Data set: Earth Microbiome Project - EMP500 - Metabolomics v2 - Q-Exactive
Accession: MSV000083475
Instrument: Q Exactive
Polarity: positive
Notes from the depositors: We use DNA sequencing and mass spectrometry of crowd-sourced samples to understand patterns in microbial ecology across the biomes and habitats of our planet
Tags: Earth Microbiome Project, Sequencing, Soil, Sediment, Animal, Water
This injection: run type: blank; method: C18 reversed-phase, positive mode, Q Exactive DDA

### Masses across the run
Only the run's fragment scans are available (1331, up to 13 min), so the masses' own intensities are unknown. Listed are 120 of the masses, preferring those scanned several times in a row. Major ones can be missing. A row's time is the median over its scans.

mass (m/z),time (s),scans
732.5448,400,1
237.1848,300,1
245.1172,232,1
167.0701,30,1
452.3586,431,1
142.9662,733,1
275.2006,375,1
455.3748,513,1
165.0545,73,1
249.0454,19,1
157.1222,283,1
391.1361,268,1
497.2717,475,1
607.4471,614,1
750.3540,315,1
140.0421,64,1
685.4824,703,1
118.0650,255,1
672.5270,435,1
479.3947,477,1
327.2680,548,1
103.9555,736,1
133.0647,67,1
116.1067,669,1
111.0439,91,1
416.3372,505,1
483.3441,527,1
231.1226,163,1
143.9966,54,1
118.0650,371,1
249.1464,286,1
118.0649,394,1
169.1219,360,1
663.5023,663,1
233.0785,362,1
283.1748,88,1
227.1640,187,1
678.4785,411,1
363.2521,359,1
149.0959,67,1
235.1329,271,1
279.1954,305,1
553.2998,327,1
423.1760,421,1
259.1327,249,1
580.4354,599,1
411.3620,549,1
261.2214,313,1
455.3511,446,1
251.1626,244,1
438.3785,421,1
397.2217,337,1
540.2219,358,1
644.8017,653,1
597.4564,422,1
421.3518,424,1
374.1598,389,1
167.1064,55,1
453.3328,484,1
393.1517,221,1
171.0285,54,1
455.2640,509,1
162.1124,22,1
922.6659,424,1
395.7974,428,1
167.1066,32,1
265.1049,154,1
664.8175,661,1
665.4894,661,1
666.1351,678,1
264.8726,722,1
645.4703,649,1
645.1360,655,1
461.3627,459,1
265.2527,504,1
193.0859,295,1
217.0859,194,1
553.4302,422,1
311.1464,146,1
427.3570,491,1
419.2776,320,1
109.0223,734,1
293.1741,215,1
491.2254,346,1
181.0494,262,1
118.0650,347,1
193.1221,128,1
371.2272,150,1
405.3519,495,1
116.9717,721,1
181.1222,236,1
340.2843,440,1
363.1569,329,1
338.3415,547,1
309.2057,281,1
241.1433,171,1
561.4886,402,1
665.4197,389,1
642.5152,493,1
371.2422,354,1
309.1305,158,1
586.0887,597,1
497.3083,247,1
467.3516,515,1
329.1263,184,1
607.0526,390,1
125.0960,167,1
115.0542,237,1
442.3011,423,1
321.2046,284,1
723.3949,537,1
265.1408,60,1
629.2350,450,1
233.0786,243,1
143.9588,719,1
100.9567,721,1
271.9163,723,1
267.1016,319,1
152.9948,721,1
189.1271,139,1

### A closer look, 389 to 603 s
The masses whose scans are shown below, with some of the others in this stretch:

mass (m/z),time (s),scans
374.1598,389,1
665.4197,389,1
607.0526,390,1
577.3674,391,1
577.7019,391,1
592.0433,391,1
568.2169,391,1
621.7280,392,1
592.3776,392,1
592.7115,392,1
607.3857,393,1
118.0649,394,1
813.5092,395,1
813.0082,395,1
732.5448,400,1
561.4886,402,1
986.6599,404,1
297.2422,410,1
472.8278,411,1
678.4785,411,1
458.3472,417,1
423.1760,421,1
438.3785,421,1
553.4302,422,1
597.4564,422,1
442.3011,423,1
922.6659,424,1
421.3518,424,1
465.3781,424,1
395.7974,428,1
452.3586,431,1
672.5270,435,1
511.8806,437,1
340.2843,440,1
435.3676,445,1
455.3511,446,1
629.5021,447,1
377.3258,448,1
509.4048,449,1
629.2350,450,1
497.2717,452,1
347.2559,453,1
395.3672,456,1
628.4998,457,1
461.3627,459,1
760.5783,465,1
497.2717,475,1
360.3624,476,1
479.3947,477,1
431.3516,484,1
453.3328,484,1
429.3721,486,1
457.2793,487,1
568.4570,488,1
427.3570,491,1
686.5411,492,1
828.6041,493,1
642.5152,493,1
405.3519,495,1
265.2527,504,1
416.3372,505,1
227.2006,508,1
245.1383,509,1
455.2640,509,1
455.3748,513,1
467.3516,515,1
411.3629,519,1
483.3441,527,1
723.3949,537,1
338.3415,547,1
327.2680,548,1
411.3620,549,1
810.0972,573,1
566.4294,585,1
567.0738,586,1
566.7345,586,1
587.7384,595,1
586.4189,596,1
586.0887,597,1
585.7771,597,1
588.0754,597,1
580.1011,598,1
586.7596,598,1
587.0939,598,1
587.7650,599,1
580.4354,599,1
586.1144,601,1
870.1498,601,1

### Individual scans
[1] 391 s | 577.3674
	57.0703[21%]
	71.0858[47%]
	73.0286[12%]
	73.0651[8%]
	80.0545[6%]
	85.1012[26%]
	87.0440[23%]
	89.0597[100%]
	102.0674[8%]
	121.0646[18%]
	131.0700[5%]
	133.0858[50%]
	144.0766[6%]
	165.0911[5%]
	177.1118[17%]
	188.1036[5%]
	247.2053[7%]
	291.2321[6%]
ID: Fragments with one fitting formula: 165.0911 C10H13O2+, 144.0766 C5H10N3O2+, 133.0858 C6H13O3+, 131.0700 C6H11O3+, 121.0646 C8H9O+, 89.0597 C4H9O2+, 87.0440 C4H7O2+, 85.1012 C6H13+, 73.0651 C4H9O+, 73.0286 C3H5O2+, 71.0858 C5H11+, 57.0703 C4H9+. Commonly read as 133.0858 (polyethylene glycol unit), 89.0597 (polyethylene glycol unit), though other structures fit.

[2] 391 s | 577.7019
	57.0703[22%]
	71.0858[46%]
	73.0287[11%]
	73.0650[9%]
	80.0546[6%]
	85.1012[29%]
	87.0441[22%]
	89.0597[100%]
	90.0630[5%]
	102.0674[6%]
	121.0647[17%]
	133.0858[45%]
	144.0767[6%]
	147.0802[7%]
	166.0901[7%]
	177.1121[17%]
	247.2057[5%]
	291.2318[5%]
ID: Fragments with one fitting formula: 144.0767 C5H10N3O2+, 133.0858 C6H13O3+, 121.0647 C8H9O+, 89.0597 C4H9O2+, 87.0441 C4H7O2+, 85.1012 C6H13+, 73.0650 C4H9O+, 73.0287 C3H5O2+, 71.0858 C5H11+, 57.0703 C4H9+. Commonly read as 133.0858 (polyethylene glycol unit), 89.0597 (polyethylene glycol unit), though other structures fit.

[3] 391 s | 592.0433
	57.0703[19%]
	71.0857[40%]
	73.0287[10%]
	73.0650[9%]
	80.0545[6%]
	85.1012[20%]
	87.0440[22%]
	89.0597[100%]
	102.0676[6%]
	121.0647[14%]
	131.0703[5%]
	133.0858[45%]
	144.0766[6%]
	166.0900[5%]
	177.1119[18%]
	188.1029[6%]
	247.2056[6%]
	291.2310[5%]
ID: Fragments with one fitting formula: 144.0766 C5H10N3O2+, 133.0858 C6H13O3+, 121.0647 C8H9O+, 89.0597 C4H9O2+, 87.0440 C4H7O2+, 85.1012 C6H13+, 73.0650 C4H9O+, 73.0287 C3H5O2+, 71.0857 C5H11+, 57.0703 C4H9+. Commonly read as 133.0858 (polyethylene glycol unit), 89.0597 (polyethylene glycol unit), though other structures fit.

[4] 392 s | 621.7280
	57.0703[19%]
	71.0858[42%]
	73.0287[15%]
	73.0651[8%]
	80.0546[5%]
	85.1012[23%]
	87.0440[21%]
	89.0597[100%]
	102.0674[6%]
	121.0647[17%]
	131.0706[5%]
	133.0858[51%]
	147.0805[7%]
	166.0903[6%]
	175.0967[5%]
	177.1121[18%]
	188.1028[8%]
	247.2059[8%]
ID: Fragments with one fitting formula: 133.0858 C6H13O3+, 131.0706 C6H11O3+, 121.0647 C8H9O+, 89.0597 C4H9O2+, 87.0440 C4H7O2+, 85.1012 C6H13+, 73.0651 C4H9O+, 73.0287 C3H5O2+, 71.0858 C5H11+, 57.0703 C4H9+. Commonly read as 133.0858 (polyethylene glycol unit), 89.0597 (polyethylene glycol unit), though other structures fit.

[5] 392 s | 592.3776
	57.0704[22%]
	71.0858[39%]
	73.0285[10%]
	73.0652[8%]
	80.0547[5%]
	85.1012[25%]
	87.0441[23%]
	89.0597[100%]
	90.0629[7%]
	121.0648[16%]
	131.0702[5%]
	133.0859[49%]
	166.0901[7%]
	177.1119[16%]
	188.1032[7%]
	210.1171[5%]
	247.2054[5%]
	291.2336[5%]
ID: Fragments with one fitting formula: 133.0859 C6H13O3+, 131.0702 C6H11O3+, 121.0648 C8H9O+, 89.0597 C4H9O2+, 87.0441 C4H7O2+, 85.1012 C6H13+, 73.0652 C4H9O+, 73.0285 C3H5O2+, 71.0858 C5H11+, 57.0704 C4H9+. Commonly read as 133.0859 (polyethylene glycol unit), 89.0597 (polyethylene glycol unit), though other structures fit.

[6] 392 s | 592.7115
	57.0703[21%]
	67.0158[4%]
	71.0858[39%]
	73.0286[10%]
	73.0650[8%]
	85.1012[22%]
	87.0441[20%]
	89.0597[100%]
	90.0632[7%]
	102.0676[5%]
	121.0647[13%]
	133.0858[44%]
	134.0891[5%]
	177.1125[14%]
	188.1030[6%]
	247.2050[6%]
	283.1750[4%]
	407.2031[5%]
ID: Fragments with one fitting formula: 133.0858 C6H13O3+, 121.0647 C8H9O+, 89.0597 C4H9O2+, 87.0441 C4H7O2+, 85.1012 C6H13+, 73.0650 C4H9O+, 73.0286 C3H5O2+, 71.0858 C5H11+, 57.0703 C4H9+. Commonly read as 133.0858 (polyethylene glycol unit), 89.0597 (polyethylene glycol unit), though other structures fit.

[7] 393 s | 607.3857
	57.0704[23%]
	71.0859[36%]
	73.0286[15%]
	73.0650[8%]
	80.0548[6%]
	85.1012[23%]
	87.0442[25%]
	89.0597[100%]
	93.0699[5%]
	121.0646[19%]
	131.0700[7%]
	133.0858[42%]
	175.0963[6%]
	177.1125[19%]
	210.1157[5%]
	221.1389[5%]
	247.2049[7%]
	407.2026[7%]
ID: Fragments with one fitting formula: 133.0858 C6H13O3+, 131.0700 C6H11O3+, 121.0646 C8H9O+, 93.0699 C7H9+, 89.0597 C4H9O2+, 87.0442 C4H7O2+, 85.1012 C6H13+, 73.0650 C4H9O+, 73.0286 C3H5O2+, 71.0859 C5H11+, 57.0704 C4H9+. Commonly read as 133.0858 (polyethylene glycol unit), 89.0597 (polyethylene glycol unit), though other structures fit. Candidate ion formulas, none certain: C34H55O9+ 0.13.

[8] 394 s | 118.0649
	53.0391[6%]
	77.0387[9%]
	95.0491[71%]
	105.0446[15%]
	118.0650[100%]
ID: Best ion formula, uncertain: C8H8N+.

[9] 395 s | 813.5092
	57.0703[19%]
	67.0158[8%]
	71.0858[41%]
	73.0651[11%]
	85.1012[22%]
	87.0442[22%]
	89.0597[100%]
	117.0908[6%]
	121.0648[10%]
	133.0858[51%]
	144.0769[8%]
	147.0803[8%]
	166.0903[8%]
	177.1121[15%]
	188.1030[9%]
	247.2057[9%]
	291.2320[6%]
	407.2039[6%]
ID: Fragments with one fitting formula: 144.0769 C5H10N3O2+, 133.0858 C6H13O3+, 121.0648 C8H9O+, 117.0908 C6H13O2+, 89.0597 C4H9O2+, 87.0442 C4H7O2+, 85.1012 C6H13+, 73.0651 C4H9O+, 71.0858 C5H11+, 57.0703 C4H9+. Commonly read as 133.0858 (polyethylene glycol unit), 89.0597 (polyethylene glycol unit), though other structures fit.

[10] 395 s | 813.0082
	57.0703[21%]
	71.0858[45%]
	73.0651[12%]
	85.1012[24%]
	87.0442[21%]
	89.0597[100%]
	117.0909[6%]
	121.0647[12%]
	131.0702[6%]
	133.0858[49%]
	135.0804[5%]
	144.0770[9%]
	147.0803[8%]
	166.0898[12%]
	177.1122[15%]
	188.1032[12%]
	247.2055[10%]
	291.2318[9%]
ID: Fragments with one fitting formula: 144.0770 C5H10N3O2+, 135.0804 C9H11O+, 133.0858 C6H13O3+, 131.0702 C6H11O3+, 121.0647 C8H9O+, 117.0909 C6H13O2+, 89.0597 C4H9O2+, 87.0442 C4H7O2+, 85.1012 C6H13+, 73.0651 C4H9O+, 71.0858 C5H11+, 57.0703 C4H9+. Commonly read as 133.0858 (polyethylene glycol unit), 89.0597 (polyethylene glycol unit), though other structures fit.

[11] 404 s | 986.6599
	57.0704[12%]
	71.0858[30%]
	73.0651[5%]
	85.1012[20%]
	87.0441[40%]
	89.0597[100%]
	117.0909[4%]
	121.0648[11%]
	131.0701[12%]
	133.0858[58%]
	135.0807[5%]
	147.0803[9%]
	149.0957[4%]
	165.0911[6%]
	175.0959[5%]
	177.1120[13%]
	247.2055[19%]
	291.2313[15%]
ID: [M+NH4]+ of C49H92O18; a weak lead is CCCCCCCCCc1ccc(OCCOCCOCCOCCOCCOCCOCCOCCOCCOCCOCCOCCOCCOCCOCCOCCOCCO)cc1 or something close to it.
Ranked candidates for C49H92O18 [M+NH4]+:
CCCCCCCCCc1ccc(OCCOCCOCCOCCOCCOCCOCCOCCOCCOCCOCCOCCOCCOCCOCCOCCOCCO)cc1: 37%
CCCCCCC(C)(C)c1ccc(OCCOCCOCCOCCOCCOCCOCCOCCOCCOCCOCCOCCOCCOCCOCCOCCOCCO)cc1: 8%
CCCCCC(C)(CC)c1ccc(OCCOCCOCCOCCOCCOCCOCCOCCOCCOCCOCCOCCOCCOCCOCCOCCOCCO)cc1: 7%
not listed: 48%
Peak formulas, by exact mass:
291.2313 C19H31O2+
247.2055 C17H27O+
177.1120 C8H17O4+
175.0959 C8H15O4+
165.0911 C10H13O2+
149.0957 C10H13O+
147.0803 C10H11O+
135.0807 C9H11O+
133.0858 C6H13O3+
131.0701 C6H11O3+
121.0648 C8H9O+
117.0909 C6H13O2+
89.0597 C4H9O2+
87.0441 C4H7O2+
85.1012 C6H13+
73.0651 C4H9O+
71.0858 C5H11+
57.0704 C4H9+

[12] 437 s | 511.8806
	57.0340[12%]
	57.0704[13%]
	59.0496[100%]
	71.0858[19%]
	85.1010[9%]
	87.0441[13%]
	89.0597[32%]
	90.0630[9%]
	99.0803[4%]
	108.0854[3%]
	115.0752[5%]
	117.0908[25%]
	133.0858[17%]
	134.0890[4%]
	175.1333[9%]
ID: Fragments with one fitting formula: 133.0858 C6H13O3+, 117.0908 C6H13O2+, 89.0597 C4H9O2+, 87.0441 C4H7O2+, 85.1010 C6H13+, 71.0858 C5H11+, 59.0496 C3H7O+, 57.0704 C4H9+, 57.0340 C3H5O+. Commonly read as 133.0858 (polyethylene glycol unit), 89.0597 (polyethylene glycol unit), though other structures fit.

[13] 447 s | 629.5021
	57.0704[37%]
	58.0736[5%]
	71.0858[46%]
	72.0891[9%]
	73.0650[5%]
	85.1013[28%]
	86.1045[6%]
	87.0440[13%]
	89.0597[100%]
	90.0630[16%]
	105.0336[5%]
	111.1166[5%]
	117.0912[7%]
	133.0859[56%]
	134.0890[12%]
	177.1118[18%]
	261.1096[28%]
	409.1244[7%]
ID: Best ion formula, uncertain: C32H70NO10+. What was isolated is the M+1 isotope of that ion.

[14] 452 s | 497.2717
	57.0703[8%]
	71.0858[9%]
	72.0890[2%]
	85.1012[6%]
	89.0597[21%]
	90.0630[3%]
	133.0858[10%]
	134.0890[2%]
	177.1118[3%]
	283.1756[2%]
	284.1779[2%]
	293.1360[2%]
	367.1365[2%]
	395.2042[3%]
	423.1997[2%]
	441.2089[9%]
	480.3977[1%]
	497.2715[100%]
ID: Ion C24H42NaO9+, likely [M+Na]+ of C24H42O9; structure open.
Peak formulas, by exact mass:
497.2715 C24H42NaO9+ precursor
441.2089 C20H34NaO9+ (C4H8 lost)
423.1997 C20H32NaO8+ (C4H10O lost)
395.2042 C19H32NaO7+ (C5H10O2 lost)
367.1365 C16H24NaO8+ (C8H18O lost)
293.1360 C14H22NaO5+
283.1756 C12H27O7+
177.1118 C8H17O4+
133.0858 C6H13O3+
89.0597 C4H9O2+
85.1012 C6H13+
71.0858 C5H11+
57.0703 C4H9+

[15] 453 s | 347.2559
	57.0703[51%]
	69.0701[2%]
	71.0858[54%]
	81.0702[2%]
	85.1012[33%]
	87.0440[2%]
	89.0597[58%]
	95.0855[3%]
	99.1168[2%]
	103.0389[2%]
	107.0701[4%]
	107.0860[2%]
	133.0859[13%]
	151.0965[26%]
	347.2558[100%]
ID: Composition C20H36NaO3+; not identified further. This ion alone may not settle the call.
Peak formulas, by exact mass:
347.2558 C20H36NaO3+ precursor
107.0701 C4H11O3+
95.0855 C7H11+
87.0440 C4H7O2+
85.1012 C6H13+
71.0858 C5H11+
69.0701 C5H9+
57.0703 C4H9+

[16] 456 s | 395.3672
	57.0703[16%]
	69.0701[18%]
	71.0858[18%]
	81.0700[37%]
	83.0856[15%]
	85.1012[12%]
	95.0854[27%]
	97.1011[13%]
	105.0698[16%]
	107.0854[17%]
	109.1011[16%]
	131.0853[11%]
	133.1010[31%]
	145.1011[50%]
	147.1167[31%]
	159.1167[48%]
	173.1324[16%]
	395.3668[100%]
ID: Composition C29H47+; not identified further. Class: Steroids and steroid derivatives.
Peak formulas, by exact mass:
395.3668 C29H47+ precursor
173.1324 C13H17+
159.1167 C12H15+
147.1167 C11H15+
145.1011 C11H13+
133.1010 C10H13+
131.0853 C10H11+
109.1011 C8H13+
107.0854 C8H11+
105.0698 C8H9+
97.1011 C7H13+
95.0854 C7H11+
85.1012 C6H13+
83.0856 C6H11+
81.0700 C6H9+
71.0858 C5H11+
69.0701 C5H9+
57.0703 C4H9+

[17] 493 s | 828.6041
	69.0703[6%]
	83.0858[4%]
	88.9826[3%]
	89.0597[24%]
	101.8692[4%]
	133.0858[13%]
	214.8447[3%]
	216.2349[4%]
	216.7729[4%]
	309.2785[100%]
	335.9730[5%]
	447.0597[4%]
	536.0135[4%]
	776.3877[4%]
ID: [M+NH4]+ of C42H82O14; a weak lead is CCCCCCCCC=CCCCCCCCC(=O)OCCOCCOCCOCCOCCOCCOCCOCCOCCOCCOCCOCCO or something close to it.
Peak formulas, by exact mass:
309.2785 C20H37O2+
133.0858 C6H13O3+
89.0597 C4H9O2+
83.0858 C6H11+
69.0703 C5H9+

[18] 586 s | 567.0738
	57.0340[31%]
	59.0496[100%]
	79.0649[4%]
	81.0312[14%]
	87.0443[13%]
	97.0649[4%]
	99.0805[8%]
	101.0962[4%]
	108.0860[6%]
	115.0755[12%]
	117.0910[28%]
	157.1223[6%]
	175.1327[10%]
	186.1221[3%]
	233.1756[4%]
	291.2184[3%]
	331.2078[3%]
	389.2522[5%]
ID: Candidate ion formulas, none certain: C25H20NaO14+ 0.54. If right, neutral C25H20O14, [M+Na]+. If C25H20NaO14+: peaks explained: 115.0755 C6H11O2+, 99.0805 C6H11O+, 87.0443 C4H7O2+, 81.0312 C3H6NaO+, 59.0496 C3H7O+, 57.0340 C3H5O+.

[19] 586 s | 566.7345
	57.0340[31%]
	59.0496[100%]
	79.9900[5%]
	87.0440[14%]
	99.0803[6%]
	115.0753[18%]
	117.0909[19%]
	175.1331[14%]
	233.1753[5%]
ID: Fragments with one fitting formula: 117.0909 C6H13O2+, 115.0753 C6H11O2+, 99.0803 C6H11O+, 87.0440 C4H7O2+, 59.0496 C3H7O+, 57.0340 C3H5O+.

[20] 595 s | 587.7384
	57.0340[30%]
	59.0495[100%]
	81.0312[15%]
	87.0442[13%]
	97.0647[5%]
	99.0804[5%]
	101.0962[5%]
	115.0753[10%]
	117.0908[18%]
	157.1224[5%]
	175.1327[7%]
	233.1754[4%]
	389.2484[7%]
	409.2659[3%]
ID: Fragments with one fitting formula: 117.0908 C6H13O2+, 115.0753 C6H11O2+, 101.0962 C6H13O+, 99.0804 C6H11O+, 97.0647 C6H9O+, 87.0442 C4H7O2+, 59.0495 C3H7O+, 57.0340 C3H5O+.

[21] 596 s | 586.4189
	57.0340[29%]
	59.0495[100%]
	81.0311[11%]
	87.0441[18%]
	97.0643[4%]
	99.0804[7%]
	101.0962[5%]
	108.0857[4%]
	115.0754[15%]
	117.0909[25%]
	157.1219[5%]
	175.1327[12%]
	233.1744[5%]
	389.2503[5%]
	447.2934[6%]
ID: Ion C28H60NO11+, likely [M+NH4]+ of C28H56O11; structure open.
Peak formulas, by exact mass:
233.1744 C12H25O4+
175.1327 C9H19O3+
157.1219 C9H17O2+
117.0909 C6H13O2+
115.0754 C6H11O2+
101.0962 C6H13O+
99.0804 C6H11O+
87.0441 C4H7O2+
59.0495 C3H7O+
57.0340 C3H5O+

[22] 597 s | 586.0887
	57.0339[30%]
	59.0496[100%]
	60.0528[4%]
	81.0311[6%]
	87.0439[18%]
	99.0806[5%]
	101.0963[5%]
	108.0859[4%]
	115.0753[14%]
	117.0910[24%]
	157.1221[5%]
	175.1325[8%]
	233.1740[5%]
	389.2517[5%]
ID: Fragments with one fitting formula: 157.1221 C9H17O2+, 117.0910 C6H13O2+, 115.0753 C6H11O2+, 101.0963 C6H13O+, 99.0806 C6H11O+, 87.0439 C4H7O2+, 59.0496 C3H7O+, 57.0339 C3H5O+.

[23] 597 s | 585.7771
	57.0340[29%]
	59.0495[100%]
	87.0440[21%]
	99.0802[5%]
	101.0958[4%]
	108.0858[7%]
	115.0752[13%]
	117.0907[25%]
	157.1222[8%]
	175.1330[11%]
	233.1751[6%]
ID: Fragments with one fitting formula: 157.1222 C9H17O2+, 117.0907 C6H13O2+, 115.0752 C6H11O2+, 99.0802 C6H11O+, 87.0440 C4H7O2+, 59.0495 C3H7O+, 57.0340 C3H5O+.

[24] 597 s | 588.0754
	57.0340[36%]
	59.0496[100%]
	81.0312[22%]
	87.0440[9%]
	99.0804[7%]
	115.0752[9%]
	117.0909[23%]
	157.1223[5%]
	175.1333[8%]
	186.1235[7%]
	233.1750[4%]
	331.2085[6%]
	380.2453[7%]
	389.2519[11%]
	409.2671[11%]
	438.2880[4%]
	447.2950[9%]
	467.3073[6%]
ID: Fragments with one fitting formula: 157.1223 C9H17O2+, 117.0909 C6H13O2+, 115.0752 C6H11O2+, 99.0804 C6H11O+, 87.0440 C4H7O2+, 59.0496 C3H7O+, 57.0340 C3H5O+.

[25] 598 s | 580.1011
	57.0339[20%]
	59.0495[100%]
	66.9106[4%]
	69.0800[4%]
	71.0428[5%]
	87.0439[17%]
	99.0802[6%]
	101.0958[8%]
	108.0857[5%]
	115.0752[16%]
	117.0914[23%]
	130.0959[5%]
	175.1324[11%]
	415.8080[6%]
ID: Fragments with one fitting formula: 117.0914 C6H13O2+, 115.0752 C6H11O2+, 101.0958 C6H13O+, 99.0802 C6H11O+, 87.0439 C4H7O2+, 59.0495 C3H7O+, 57.0339 C3H5O+.

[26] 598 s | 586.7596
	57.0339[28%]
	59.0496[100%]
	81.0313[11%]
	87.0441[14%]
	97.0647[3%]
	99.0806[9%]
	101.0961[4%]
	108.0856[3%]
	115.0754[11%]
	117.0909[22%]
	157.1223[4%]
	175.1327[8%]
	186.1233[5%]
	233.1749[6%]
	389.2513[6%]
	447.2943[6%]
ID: Fragments with one fitting formula: 117.0909 C6H13O2+, 115.0754 C6H11O2+, 99.0806 C6H11O+, 87.0441 C4H7O2+, 59.0496 C3H7O+, 57.0339 C3H5O+.

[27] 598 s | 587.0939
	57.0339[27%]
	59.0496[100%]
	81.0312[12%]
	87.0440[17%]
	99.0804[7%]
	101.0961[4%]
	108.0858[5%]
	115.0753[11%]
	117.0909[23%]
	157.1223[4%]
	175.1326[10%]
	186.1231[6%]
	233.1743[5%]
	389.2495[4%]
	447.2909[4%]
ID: Fragments with one fitting formula: 117.0909 C6H13O2+, 115.0753 C6H11O2+, 99.0804 C6H11O+, 87.0440 C4H7O2+, 59.0496 C3H7O+, 57.0339 C3H5O+. Candidate ion formulas, none certain: C32H20NaO10+ 0.21.

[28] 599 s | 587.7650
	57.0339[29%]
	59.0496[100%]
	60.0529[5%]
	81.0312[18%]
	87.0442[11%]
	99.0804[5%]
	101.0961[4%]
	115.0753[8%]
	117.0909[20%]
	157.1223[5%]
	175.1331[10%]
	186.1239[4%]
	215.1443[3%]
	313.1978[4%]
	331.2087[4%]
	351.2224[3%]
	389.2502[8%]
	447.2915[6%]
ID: Fragments with one fitting formula: 117.0909 C6H13O2+, 115.0753 C6H11O2+, 99.0804 C6H11O+, 87.0442 C4H7O2+, 59.0496 C3H7O+, 57.0339 C3H5O+.

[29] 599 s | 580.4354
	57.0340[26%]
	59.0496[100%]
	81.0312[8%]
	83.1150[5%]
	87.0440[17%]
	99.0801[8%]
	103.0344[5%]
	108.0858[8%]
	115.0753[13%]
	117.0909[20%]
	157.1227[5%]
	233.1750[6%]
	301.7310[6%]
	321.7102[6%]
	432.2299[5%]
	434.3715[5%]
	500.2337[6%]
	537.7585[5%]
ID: Candidate ion formulas, none certain: C37H58NO4+ 0.69; C30H63NO7P+ 0.10. If C37H58NO4+: assigned ions: 233.1750 C12H25O4+, 157.1227 C9H17O2+, 117.0909 C6H13O2+, 115.0753 C6H11O2+, 99.0801 C6H11O+, 87.0440 C4H7O2+, 59.0496 C3H7O+, 57.0340 C3H5O+.

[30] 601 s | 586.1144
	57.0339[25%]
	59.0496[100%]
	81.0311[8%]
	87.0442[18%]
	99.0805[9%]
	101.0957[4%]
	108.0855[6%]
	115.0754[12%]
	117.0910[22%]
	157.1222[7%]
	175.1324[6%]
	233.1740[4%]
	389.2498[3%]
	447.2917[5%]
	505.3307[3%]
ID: Fragments with one fitting formula: 157.1222 C9H17O2+, 117.0910 C6H13O2+, 115.0754 C6H11O2+, 99.0805 C6H11O+, 87.0442 C4H7O2+, 59.0496 C3H7O+, 57.0339 C3H5O+. Candidate ion formulas, none certain: C18H30NNaO17P+ 0.42; C22H24N3O16+ 0.11.

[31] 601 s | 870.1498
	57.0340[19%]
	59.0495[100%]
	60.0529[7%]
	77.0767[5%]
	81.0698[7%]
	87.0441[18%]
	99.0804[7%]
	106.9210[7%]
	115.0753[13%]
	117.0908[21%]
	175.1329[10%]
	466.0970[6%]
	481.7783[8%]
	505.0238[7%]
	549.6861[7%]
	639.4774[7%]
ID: Fragments with one fitting formula: 117.0908 C6H13O2+, 115.0753 C6H11O2+, 99.0804 C6H11O+, 87.0441 C4H7O2+, 81.0698 C6H9+, 59.0495 C3H7O+, 57.0340 C3H5O+.

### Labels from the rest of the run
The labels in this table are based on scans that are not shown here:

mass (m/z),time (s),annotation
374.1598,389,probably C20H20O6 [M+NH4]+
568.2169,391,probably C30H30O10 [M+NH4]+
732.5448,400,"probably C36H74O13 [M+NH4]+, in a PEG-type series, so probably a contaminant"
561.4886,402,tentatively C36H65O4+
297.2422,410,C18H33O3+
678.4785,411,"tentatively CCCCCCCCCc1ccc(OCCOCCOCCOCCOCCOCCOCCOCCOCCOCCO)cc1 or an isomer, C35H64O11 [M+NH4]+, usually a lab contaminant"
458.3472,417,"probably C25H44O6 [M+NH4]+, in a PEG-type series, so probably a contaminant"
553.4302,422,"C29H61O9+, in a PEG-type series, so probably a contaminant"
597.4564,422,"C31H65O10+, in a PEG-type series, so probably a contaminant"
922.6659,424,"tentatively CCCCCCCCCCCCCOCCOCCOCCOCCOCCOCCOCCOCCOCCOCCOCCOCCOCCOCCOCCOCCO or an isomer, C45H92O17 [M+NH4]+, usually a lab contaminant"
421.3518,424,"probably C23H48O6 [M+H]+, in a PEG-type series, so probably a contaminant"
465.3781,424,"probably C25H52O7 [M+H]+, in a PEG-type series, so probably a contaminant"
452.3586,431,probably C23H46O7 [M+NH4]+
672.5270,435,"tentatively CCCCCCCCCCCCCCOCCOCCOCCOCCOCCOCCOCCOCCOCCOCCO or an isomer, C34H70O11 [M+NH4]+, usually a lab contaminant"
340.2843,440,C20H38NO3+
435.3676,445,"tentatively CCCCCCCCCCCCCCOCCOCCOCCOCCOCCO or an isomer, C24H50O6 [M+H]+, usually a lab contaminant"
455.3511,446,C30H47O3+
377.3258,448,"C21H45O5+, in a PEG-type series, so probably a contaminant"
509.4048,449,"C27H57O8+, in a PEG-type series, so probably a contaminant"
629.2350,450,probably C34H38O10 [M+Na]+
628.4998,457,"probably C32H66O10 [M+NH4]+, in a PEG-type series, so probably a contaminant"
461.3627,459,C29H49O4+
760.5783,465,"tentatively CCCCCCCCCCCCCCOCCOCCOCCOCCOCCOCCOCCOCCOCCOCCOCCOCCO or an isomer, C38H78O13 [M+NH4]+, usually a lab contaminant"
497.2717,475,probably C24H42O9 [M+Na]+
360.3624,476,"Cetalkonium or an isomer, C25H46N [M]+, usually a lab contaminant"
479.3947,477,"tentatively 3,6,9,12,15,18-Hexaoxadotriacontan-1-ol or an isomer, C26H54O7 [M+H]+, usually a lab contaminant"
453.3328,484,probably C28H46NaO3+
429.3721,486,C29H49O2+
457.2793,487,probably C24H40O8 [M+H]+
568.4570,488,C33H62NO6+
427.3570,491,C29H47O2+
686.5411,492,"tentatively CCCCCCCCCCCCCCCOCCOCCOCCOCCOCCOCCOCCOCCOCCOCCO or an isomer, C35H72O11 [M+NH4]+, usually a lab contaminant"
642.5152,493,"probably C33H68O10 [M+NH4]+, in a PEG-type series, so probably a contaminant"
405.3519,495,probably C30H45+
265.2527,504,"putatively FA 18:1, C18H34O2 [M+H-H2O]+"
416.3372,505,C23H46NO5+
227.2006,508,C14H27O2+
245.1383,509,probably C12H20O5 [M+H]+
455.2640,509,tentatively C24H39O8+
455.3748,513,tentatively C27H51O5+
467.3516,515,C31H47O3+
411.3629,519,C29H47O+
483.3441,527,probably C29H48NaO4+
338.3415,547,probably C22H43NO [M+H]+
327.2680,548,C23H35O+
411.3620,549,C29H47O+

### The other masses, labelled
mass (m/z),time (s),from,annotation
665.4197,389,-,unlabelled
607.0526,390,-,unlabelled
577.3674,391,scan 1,unlabelled
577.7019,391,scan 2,unlabelled
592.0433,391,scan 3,unlabelled
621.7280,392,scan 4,unlabelled
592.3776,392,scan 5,unlabelled
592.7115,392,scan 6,unlabelled
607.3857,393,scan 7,unlabelled
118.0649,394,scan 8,tentatively C8H8N+
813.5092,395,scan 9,unlabelled
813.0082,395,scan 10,unlabelled
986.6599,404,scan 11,"tentatively CCCCCCCCCc1ccc(OCCOCCOCCOCCOCCOCCOCCOCCOCCOCCOCCOCCOCCOCCOCCOCCOCCO)cc1 or an isomer, C49H92O18 [M+NH4]+, usually a lab contaminant"
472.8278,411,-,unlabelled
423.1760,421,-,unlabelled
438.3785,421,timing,"probably [M+NH4]+ of the molecule that gives 421.3518 (C23H48O6), in a PEG-type series, so probably a contaminant"
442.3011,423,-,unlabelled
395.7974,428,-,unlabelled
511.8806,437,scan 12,unlabelled
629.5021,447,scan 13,perhaps an isotope peak of C32H70NO10+
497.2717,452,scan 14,probably C24H42O9 [M+Na]+
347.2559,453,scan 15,probably C20H36NaO3+
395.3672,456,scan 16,C29H47+
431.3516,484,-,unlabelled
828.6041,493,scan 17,"tentatively CCCCCCCCC=CCCCCCCCC(=O)OCCOCCOCCOCCOCCOCCOCCOCCOCCOCCOCCOCCO or an isomer, C42H82O14 [M+NH4]+, usually a lab contaminant"
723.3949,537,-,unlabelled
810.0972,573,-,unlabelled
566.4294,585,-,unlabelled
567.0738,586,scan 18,unlabelled
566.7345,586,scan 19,unlabelled
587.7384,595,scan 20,unlabelled
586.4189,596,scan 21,probably C28H56O11 [M+NH4]+
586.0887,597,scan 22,unlabelled
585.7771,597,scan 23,unlabelled
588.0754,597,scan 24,unlabelled
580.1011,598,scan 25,unlabelled
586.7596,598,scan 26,unlabelled
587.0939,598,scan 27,unlabelled
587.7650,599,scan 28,unlabelled
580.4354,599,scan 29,unlabelled
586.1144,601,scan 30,unlabelled
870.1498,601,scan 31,unlabelled

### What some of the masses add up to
- At 424 s, 2 masses probably come from one molecule, C23H48O6, in a PEG-type series, so probably a contaminant: 421.3518 [M+H]+ and 438.3785 [M+NH4]+.